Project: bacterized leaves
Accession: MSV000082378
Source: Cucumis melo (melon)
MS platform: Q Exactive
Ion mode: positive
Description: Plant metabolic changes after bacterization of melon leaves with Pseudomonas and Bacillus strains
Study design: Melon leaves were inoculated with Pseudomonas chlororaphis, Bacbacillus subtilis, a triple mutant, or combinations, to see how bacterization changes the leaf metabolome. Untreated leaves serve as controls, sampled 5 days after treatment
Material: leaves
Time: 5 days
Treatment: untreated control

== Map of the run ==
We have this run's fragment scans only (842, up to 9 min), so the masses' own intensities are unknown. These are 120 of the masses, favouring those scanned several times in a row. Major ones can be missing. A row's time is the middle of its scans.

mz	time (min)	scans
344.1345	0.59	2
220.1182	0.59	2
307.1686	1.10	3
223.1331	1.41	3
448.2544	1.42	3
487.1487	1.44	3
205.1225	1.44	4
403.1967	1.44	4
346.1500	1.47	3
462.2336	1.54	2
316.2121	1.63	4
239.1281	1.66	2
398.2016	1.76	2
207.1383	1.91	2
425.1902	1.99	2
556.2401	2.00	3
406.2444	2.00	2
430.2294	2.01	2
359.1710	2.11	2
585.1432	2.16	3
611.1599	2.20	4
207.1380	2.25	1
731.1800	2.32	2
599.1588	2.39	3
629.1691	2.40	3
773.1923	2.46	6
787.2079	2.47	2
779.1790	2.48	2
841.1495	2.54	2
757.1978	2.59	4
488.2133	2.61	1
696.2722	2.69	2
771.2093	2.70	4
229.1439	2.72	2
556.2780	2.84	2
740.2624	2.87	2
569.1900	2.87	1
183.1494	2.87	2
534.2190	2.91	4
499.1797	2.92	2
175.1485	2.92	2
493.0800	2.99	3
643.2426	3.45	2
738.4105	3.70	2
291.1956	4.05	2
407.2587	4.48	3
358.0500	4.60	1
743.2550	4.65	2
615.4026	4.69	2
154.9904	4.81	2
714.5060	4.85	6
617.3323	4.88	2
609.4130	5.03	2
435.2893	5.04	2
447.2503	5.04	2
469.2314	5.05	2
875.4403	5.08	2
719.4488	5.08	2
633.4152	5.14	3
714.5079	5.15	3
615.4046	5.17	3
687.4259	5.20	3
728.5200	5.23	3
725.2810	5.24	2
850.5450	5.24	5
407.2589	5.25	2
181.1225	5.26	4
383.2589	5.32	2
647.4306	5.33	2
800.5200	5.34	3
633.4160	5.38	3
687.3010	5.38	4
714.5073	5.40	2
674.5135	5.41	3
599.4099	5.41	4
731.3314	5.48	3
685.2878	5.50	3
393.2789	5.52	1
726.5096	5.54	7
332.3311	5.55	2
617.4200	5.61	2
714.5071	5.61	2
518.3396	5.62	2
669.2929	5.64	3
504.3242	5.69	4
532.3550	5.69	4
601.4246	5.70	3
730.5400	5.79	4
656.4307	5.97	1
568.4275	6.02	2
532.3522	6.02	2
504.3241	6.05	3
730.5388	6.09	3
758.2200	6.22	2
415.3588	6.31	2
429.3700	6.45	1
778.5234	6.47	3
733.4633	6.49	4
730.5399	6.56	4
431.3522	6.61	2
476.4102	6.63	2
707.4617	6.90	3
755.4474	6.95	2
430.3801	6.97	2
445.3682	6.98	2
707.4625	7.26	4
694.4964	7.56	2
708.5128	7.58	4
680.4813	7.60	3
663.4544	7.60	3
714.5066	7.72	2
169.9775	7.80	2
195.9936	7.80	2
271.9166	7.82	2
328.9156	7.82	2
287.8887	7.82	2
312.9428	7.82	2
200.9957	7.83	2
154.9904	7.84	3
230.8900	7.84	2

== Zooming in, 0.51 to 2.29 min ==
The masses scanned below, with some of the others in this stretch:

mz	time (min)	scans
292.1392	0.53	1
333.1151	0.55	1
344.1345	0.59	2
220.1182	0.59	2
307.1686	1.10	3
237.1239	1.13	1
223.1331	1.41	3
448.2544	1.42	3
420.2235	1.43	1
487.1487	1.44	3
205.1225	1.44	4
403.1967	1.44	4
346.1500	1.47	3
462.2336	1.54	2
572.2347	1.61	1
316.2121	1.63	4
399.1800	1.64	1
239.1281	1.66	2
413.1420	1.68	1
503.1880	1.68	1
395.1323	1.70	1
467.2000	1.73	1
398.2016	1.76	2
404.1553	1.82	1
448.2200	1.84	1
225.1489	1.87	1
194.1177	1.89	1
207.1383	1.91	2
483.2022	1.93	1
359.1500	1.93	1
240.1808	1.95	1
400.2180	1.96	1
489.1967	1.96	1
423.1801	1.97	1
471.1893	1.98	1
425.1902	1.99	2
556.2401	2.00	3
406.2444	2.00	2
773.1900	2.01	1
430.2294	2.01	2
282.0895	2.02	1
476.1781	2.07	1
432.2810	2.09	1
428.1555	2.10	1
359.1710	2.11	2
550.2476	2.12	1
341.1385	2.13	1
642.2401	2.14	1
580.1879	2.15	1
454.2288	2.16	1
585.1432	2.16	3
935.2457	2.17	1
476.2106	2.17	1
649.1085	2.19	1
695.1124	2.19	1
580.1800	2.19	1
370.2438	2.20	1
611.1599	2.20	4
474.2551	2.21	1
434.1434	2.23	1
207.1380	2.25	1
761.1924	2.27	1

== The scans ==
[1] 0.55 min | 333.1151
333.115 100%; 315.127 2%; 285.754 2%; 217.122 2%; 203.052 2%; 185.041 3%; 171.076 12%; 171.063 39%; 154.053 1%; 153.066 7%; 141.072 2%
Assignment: Neutral losses: C6H10O5 to 171.063. Small ions: 171.076 C7H11N2O3+, 153.066 C7H9N2O2+. No formula scored well. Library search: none.

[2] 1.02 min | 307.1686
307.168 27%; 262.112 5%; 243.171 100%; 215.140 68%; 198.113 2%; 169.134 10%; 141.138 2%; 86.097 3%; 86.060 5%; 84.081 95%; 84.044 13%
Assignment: Candidate ion formulas, none certain: C13H27N2O4S+, score 0.80. If right, neutral C13H26N2O4S, [M+H]+. Assuming C13H27N2O4S+: assigned product ions: 262.112 C11H20NO4S+, 243.171 C12H23N2O3+, 215.140 C10H19N2O3+, 169.134 C9H17N2O+, 86.060 C4H8NO+, 84.081 C5H10N+, 84.044 C4H6NO+. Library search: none.

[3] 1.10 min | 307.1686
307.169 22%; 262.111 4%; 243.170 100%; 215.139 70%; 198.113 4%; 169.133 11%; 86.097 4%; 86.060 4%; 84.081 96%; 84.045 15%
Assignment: Candidate ion formulas, none certain: C13H27N2O4S+, score 0.84. If right, neutral C13H26N2O4S, [M+H]+. Assuming C13H27N2O4S+: fragments: 262.111 C11H20NO4S+, 243.170 C12H23N2O3+, 215.139 C10H19N2O3+, 169.133 C9H17N2O+, 86.097 C5H12N+, 86.060 C4H8NO+, 84.081 C5H10N+, 84.045 C4H6NO+. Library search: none.

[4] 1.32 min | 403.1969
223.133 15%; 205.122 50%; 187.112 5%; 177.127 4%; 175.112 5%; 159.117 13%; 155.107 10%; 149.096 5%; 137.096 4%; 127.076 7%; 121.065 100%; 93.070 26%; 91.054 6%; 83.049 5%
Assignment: Likely formula C19H30O9 ([M+H]+, ion C19H31O9+).
Peaks:
- 223.133: C13H19O3+ (loss of C6H12O6)
- 205.122: C13H17O2+ (loss of C6H14O7)
- 187.112: C13H15O+
- 177.127: C12H17O+
- 175.112: C12H15O+
- 159.117: C12H15+
- 155.107: C9H15O2+
- 149.096: C10H13O+
- 127.076: C7H11O2+
- 121.065: C8H9O+
- 93.070: C7H9+
- 91.054: C7H7+
- 83.049: C5H7O+

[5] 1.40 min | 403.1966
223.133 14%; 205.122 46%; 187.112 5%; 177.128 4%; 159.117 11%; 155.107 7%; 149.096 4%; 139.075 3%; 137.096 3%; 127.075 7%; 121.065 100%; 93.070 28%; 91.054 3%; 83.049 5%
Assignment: Likely formula C19H30O9 ([M+H]+, ion C19H31O9+).
Peaks:
- 223.133: C13H19O3+ (loss of C6H12O6)
- 205.122: C13H17O2+ (loss of C6H14O7)
- 187.112: C13H15O+
- 177.128: C12H17O+
- 159.117: C12H15+
- 155.107: C9H15O2+
- 127.075: C7H11O2+
- 121.065: C8H9O+
- 93.070: C7H9+
- 83.049: C5H7O+

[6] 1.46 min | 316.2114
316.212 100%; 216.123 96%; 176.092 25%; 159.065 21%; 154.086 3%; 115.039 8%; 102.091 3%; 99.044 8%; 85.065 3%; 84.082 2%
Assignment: Tentatively COC(=O)CCC(=O)OCCN1C(C)(C)CC(O)CC1(C)C (C16H29NO5, [M+H]+).
Peaks:
- 316.212: C16H30NO5+ precursor
- 216.123: C10H18NO4+ (loss of C6H12O)
- 176.092: C7H14NO4+ (loss of C9H16O)
- 159.065: C7H11O4+ (loss of C9H19NO)
- 115.039: C5H7O3+
- 99.044: C5H7O2+
Candidates for C16H29NO5 [M+H]+, with the chance of each:
- COC(=O)CCC(=O)OCCN1C(C)(C)CC(O)CC1(C)C 66%
- C=C(CC(=O)OC)OOCCN1C(C)(C)CC(O)CC1(C)C 6%
- COC(=O)CCC(=O)OCCN1C(C)(C)CCC(O)C1(C)C 3%
- other 25%

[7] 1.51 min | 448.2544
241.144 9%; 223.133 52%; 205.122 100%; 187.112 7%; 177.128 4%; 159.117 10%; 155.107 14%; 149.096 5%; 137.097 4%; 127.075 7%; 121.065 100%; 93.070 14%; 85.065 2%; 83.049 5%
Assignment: Tentative composition C21H38NO9+.
Peaks:
- 241.144: C13H21O4+
- 223.133: C13H19O3+
- 205.122: C13H17O2+
- 187.112: C13H15O+
- 177.128: C12H17O+
- 159.117: C12H15+
- 155.107: C9H15O2+
- 149.096: C10H13O+
- 137.097: C9H13O+
- 127.075: C7H11O2+
- 121.065: C8H9O+
- 93.070: C7H9+
- 83.049: C5H7O+

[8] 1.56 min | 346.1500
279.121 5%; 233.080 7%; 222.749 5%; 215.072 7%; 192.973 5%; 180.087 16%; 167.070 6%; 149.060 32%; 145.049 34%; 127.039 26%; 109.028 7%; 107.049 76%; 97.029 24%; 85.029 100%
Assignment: Tentatively O=C(O)CCc1ccc(OC2OC(CO)C(O)C(O)C2O)cc1 or a related isomer (C15H20O8, [M+NH4]+). Class: Organooxygen compounds.
Peaks:
- 180.087: C6H14NO5+ (loss of C9H10O3)
- 167.070: C9H11O3+ (loss of C6H13NO5)
- 149.060: C9H9O2+ (loss of C6H15NO6)
- 145.049: C6H9O4+
- 127.039: C6H7O3+
- 109.028: C6H5O2+
- 107.049: C7H7O+
- 97.029: C5H5O2+
- 85.029: C4H5O2+

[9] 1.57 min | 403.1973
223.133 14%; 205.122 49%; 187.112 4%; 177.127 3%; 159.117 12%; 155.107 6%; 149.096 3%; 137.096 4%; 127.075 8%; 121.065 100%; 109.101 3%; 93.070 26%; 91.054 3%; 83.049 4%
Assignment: Likely formula C19H30O9 ([M+H]+, ion C19H31O9+).
Peaks:
- 223.133: C13H19O3+ (loss of C6H12O6)
- 205.122: C13H17O2+ (loss of C6H14O7)
- 159.117: C12H15+
- 155.107: C9H15O2+
- 127.075: C7H11O2+
- 121.065: C8H9O+
- 93.070: C7H9+
- 83.049: C5H7O+

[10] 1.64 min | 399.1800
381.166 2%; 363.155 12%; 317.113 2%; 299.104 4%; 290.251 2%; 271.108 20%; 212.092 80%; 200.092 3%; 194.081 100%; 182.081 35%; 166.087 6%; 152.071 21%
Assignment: Small ions: 166.087 C9H12NO2+, 152.071 C8H10NO2+. No formula scored well. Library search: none.

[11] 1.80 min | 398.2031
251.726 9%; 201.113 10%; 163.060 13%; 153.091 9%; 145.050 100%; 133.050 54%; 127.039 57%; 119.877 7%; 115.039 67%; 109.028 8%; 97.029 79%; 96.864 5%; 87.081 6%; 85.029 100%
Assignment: Tentatively C=C(C)CCOC1OC(COC2OCC(O)C(O)C2O)C(O)C(O)C1O or a related isomer (C16H28O10, [M+NH4]+). Class: Fatty Acyls.
Peaks:
- 201.113: C10H17O4+ (loss of C6H15NO6)
- 163.060: C6H11O5+
- 153.091: C9H13O2+
- 145.050: C6H9O4+
- 133.050: C5H9O4+
- 127.039: C6H7O3+
- 115.039: C5H7O3+
- 109.028: C6H5O2+
- 97.029: C5H5O2+
- 87.081: C5H11O+
- 85.029: C4H5O2+
Candidates for C16H28O10 [M+NH4]+, with the chance of each:
- C=C(C)CCOC1OC(COC2OCC(O)C(O)C2O)C(O)C(O)C1O 8%
- C=C(C)CCOC1OC(COC2OC(CO)C(O)C2O)C(O)C(O)C1O 5%
- CCC=CCOC1OC(COC2OCC(O)C(O)C2O)C(O)C(O)C1O 5%
- other 82%

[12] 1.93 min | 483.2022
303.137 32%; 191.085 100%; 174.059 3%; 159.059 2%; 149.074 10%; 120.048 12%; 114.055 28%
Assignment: Neutral losses: C6H12O6 to 303.137. Small ions: 114.055 C5H8NO2+. No formula scored well. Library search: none.

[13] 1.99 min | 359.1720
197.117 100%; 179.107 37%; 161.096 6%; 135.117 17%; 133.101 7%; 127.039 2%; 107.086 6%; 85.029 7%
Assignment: Tentatively CC1(C)CC(OC2OC(CO)C(O)C(O)C2O)CC2(C)OC(=O)C=C12 or a related isomer (C17H26O8, [M+H]+). Class: Organooxygen compounds.
Peaks:
- 197.117: C11H17O3+ (loss of C6H10O5)
- 179.107: C11H15O2+ (loss of C6H12O6)
- 161.096: C11H13O+ (loss of C6H14O7)
- 135.117: C10H15+
- 133.101: C10H13+
- 107.086: C8H11+
- 85.029: C4H5O2+

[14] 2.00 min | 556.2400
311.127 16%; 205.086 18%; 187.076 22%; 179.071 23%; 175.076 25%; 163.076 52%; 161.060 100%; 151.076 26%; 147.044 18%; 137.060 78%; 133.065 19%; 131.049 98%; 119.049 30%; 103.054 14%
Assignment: Tentatively COc1cc(C(OC2OC(CO)C(O)C(O)C2O)C(CO)Oc2ccc(C=CCO)cc2OC)ccc1O or a related isomer (C26H34O12, [M+NH4]+).
Peaks:
- 205.086: C12H13O3+
- 187.076: C12H11O2+
- 179.071: C10H11O3+
- 175.076: C11H11O2+
- 163.076: C10H11O2+
- 161.060: C10H9O2+
- 151.076: C9H11O2+
- 147.044: C9H7O2+
- 137.060: C8H9O2+
- 133.065: C9H9O+
- 131.049: C9H7O+
- 119.049: C8H7O+
- 103.054: C8H7+

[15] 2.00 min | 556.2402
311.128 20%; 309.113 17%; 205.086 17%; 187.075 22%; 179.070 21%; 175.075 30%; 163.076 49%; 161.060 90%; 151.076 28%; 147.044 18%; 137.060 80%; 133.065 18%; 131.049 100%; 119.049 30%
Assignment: Tentatively COc1cc(C(OC2OC(CO)C(O)C(O)C2O)C(CO)Oc2ccc(C=CCO)cc2OC)ccc1O or a related isomer (C26H34O12, [M+NH4]+).
Peaks:
- 205.086: C12H13O3+
- 187.075: C12H11O2+
- 179.070: C10H11O3+
- 175.075: C11H11O2+
- 163.076: C10H11O2+
- 161.060: C10H9O2+
- 151.076: C9H11O2+
- 147.044: C9H7O2+
- 137.060: C8H9O2+
- 133.065: C9H9O+
- 131.049: C9H7O+
- 119.049: C8H7O+

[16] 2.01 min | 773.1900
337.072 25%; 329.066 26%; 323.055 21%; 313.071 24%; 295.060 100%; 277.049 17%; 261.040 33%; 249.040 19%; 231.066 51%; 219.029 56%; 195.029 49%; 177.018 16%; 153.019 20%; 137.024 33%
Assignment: Likely formula C36H36O19 ([M+H]+, ion C36H37O19+).
Peaks:
- 337.072: C19H13O6+
- 329.066: C17H13O7+
- 323.055: C18H11O6+
- 313.071: C17H13O6+
- 295.060: C17H11O5+
- 277.049: C17H9O4+
- 261.040: C13H9O6+
- 249.040: C12H9O6+
- 231.066: C13H11O4+
- 219.029: C11H7O5+
- 195.029: C9H7O5+
- 177.018: C9H5O4+
- 153.019: C7H5O4+
- 137.024: C7H5O3+

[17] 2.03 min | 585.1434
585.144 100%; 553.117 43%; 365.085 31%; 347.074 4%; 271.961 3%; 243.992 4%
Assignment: Tentative composition C23H30NaO16+.
Peaks:
- 585.144: C23H30NaO16+ precursor
- 553.117: C22H26NaO15+ (loss of CH4O)
- 365.085: C15H18NaO9+
- 347.074: C15H16NaO8+

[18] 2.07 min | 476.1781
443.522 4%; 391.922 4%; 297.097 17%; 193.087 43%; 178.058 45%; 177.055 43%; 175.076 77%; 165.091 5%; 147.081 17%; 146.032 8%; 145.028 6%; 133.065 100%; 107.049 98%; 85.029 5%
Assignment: Tentative composition C20H30NO12+.
Peaks:
- 297.097: C14H17O7+ (loss of C6H13NO5)
- 193.087: C11H13O3+
- 177.055: C10H9O3+
- 175.076: C11H11O2+
- 165.091: C10H13O2+
- 147.081: C10H11O+
- 145.028: C9H5O2+
- 133.065: C9H9O+
- 107.049: C7H7O+
- 85.029: C4H5O2+

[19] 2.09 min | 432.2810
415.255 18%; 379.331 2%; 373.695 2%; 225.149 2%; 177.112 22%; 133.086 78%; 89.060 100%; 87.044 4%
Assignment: Likely Nonaethylene glycol, OCCOCCOCCOCCOCCOCCOCCOCCOCCO (C18H38O10, [M+NH4]+). Class: Organooxygen compounds.
Peaks:
- 415.255: C18H39O10+ (loss of NH3)
- 177.112: C8H17O4+ from *CCOCCOCCOCCO
- 133.086: C6H13O3+ from *CCOCCOCCO
- 89.060: C4H9O2+ from *CCOCCO
Candidates for C18H38O10 [M+NH4]+, with the chance of each:
- Nonaethylene glycol, OCCOCCOCCOCCOCCOCCOCCOCCOCCO 88%
- other 12%

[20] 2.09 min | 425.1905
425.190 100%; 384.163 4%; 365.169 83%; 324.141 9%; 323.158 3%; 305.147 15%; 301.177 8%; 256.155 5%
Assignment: Likely formula C18H30N2O8 ([M+Na]+, ion C18H30N2NaO8+).
Peaks:
- 425.190: C18H30N2NaO8+ precursor
- 384.163: C16H27NNaO8+ (loss of C2H3N)
- 365.169: C16H26N2NaO6+ (loss of C2H4O2)
- 324.141: C14H23NNaO6+ (loss of C4H7NO2)
- 323.158: C14H24N2NaO5+ (loss of C4H6O3)
- 305.147: C14H22N2NaO4+ (loss of C4H8O4)
- 256.155: C13H22NO4+ (loss of C5H8NNaO4)

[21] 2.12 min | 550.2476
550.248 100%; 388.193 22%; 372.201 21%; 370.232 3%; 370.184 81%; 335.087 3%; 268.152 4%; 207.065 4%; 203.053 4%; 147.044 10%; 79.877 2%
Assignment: Likely formula C22H41NO13 ([M+Na]+, ion C22H41NNaO13+). This scan alone may not settle the call.
Peaks:
- 550.248: C22H41NNaO13+ precursor
- 388.193: C16H31NNaO8+ (loss of C6H10O5)
- 370.184: C16H29NNaO7+ (loss of C6H12O6)
- 268.152: C12H23NNaO4+
- 207.065: C11H11O4+
- 203.053: C6H12NaO6+
- 147.044: C9H7O2+

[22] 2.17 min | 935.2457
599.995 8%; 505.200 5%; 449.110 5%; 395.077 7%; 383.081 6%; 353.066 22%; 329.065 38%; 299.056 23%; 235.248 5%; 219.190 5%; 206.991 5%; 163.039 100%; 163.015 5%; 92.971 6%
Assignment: Likely formula C42H46O24 ([M+H]+, ion C42H47O24+).
Peaks:
- 505.200: C33H29O5+
- 449.110: C21H21O11+
- 395.077: C21H15O8+
- 383.081: C13H19O13+
- 353.066: C19H13O7+
- 329.065: C17H13O7+
- 299.056: C16H11O6+
- 163.039: C9H7O3+

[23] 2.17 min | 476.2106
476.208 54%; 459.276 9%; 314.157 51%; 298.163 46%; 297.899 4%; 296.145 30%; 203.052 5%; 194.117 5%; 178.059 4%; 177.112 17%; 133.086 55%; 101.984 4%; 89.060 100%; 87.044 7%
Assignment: Neutral losses: C6H10O5 to 314.157. Small ions: 133.086 C6H13O3+, 89.060 C4H9O2+, 87.044 C4H7O2+. No formula scored well. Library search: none.

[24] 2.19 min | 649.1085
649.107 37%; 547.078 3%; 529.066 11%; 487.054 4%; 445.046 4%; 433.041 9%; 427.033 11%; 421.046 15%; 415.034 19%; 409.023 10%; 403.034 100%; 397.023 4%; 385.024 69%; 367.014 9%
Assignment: No formula scored well. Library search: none.

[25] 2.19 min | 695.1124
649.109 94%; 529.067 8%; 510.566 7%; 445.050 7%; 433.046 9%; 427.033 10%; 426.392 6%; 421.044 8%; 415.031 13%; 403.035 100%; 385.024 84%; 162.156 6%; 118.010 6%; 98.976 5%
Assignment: Candidate ion formulas, none certain: C24H34NaO18P2+, score 0.32. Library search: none.

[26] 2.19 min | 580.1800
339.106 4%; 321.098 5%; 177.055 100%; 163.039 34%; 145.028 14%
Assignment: Candidate ion formulas, none certain: C28H31NNaO11+, score 0.62. If right, neutral C28H31NO11, [M+Na]+. Assuming C28H31NNaO11+: fragment formulas: 321.098 C16H17O7+, 177.055 C10H9O3+, 163.039 C9H7O3+, 145.028 C9H5O2+. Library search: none.

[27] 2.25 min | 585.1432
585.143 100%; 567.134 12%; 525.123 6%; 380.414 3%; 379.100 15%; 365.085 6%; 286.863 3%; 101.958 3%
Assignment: Likely formula C23H30O16 ([M+Na]+, ion C23H30NaO16+).
Peaks:
- 585.143: C23H30NaO16+ precursor
- 567.134: C23H28NaO15+ (loss of H2O)
- 525.123: C21H26NaO14+ (loss of C2H4O2)
- 379.100: C16H20NaO9+
- 365.085: C15H18NaO9+

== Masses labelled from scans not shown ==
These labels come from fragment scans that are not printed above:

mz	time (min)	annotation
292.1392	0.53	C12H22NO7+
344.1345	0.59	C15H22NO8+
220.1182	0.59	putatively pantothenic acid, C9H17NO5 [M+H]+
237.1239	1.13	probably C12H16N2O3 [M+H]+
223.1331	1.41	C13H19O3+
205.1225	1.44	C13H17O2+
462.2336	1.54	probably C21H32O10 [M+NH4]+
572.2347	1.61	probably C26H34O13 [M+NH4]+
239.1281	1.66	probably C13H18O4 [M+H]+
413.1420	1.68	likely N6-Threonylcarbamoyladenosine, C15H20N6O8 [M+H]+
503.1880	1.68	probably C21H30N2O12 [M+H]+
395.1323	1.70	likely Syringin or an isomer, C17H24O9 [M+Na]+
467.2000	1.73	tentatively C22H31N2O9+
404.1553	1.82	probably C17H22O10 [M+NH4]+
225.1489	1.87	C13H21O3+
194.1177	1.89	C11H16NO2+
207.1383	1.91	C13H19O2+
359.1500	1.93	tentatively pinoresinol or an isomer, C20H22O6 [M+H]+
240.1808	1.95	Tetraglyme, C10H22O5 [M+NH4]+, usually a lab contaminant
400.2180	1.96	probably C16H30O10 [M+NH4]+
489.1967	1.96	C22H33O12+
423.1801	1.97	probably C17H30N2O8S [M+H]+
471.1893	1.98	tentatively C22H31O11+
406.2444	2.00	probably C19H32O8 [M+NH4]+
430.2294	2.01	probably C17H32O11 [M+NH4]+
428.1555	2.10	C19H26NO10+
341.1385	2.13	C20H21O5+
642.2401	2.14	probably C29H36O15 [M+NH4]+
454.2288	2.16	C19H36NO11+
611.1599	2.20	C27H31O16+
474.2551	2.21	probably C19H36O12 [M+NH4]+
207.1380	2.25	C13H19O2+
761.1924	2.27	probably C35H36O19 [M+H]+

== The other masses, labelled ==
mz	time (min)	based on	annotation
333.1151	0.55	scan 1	unknown
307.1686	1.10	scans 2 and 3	unknown
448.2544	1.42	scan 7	tentatively C21H38NO9+
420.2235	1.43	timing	probably [M+NH4]+ of the molecule that gives 403.1967 (C19H30O9)
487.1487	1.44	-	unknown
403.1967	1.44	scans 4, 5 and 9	probably C19H30O9 [M+H]+
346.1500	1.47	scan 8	tentatively O=C(O)CCc1ccc(OC2OC(CO)C(O)C(O)C2O)cc1 or an isomer, C15H20O8 [M+NH4]+
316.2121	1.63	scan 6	tentatively COC(=O)CCC(=O)OCCN1C(C)(C)CC(O)CC1(C)C, C16H29NO5 [M+H]+, usually a lab contaminant
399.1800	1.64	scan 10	unknown
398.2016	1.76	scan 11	tentatively C=C(C)CCOC1OC(COC2OCC(O)C(O)C2O)C(O)C(O)C1O or an isomer, C16H28O10 [M+NH4]+
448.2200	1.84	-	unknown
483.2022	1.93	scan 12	unknown
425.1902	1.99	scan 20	probably C18H30N2O8 [M+Na]+
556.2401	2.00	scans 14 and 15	tentatively COc1cc(C(OC2OC(CO)C(O)C(O)C2O)C(CO)Oc2ccc(C=CCO)cc2OC)ccc1O or an isomer, C26H34O12 [M+NH4]+
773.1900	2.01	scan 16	probably C36H36O19 [M+H]+
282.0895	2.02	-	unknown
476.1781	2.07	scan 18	tentatively C20H30NO12+
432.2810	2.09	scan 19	likely Nonaethylene glycol, C18H38O10 [M+NH4]+, usually a lab contaminant
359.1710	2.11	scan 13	tentatively CC1(C)CC(OC2OC(CO)C(O)C(O)C2O)CC2(C)OC(=O)C=C12 or an isomer, C17H26O8 [M+H]+
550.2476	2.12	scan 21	probably C22H41NO13 [M+Na]+
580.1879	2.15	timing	probably [M+NH4]+ of the molecule that gives 585.1432 (C23H30O16)
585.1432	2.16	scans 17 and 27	probably C23H30O16 [M+Na]+
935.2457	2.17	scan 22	probably C42H46O24 [M+H]+
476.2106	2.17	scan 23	unknown
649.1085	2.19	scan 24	unknown
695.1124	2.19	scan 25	unknown
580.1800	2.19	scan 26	unknown
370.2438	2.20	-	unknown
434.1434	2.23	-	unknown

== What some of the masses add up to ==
- At 1.44 min, 2 masses probably come from one molecule, C19H30O9: 403.1967 [M+H]+ and 420.2235 [M+NH4]+.
- At 2.16 min, 2 masses probably come from one molecule, C23H30O16: 585.1432 [M+Na]+ and 580.1879 [M+NH4]+.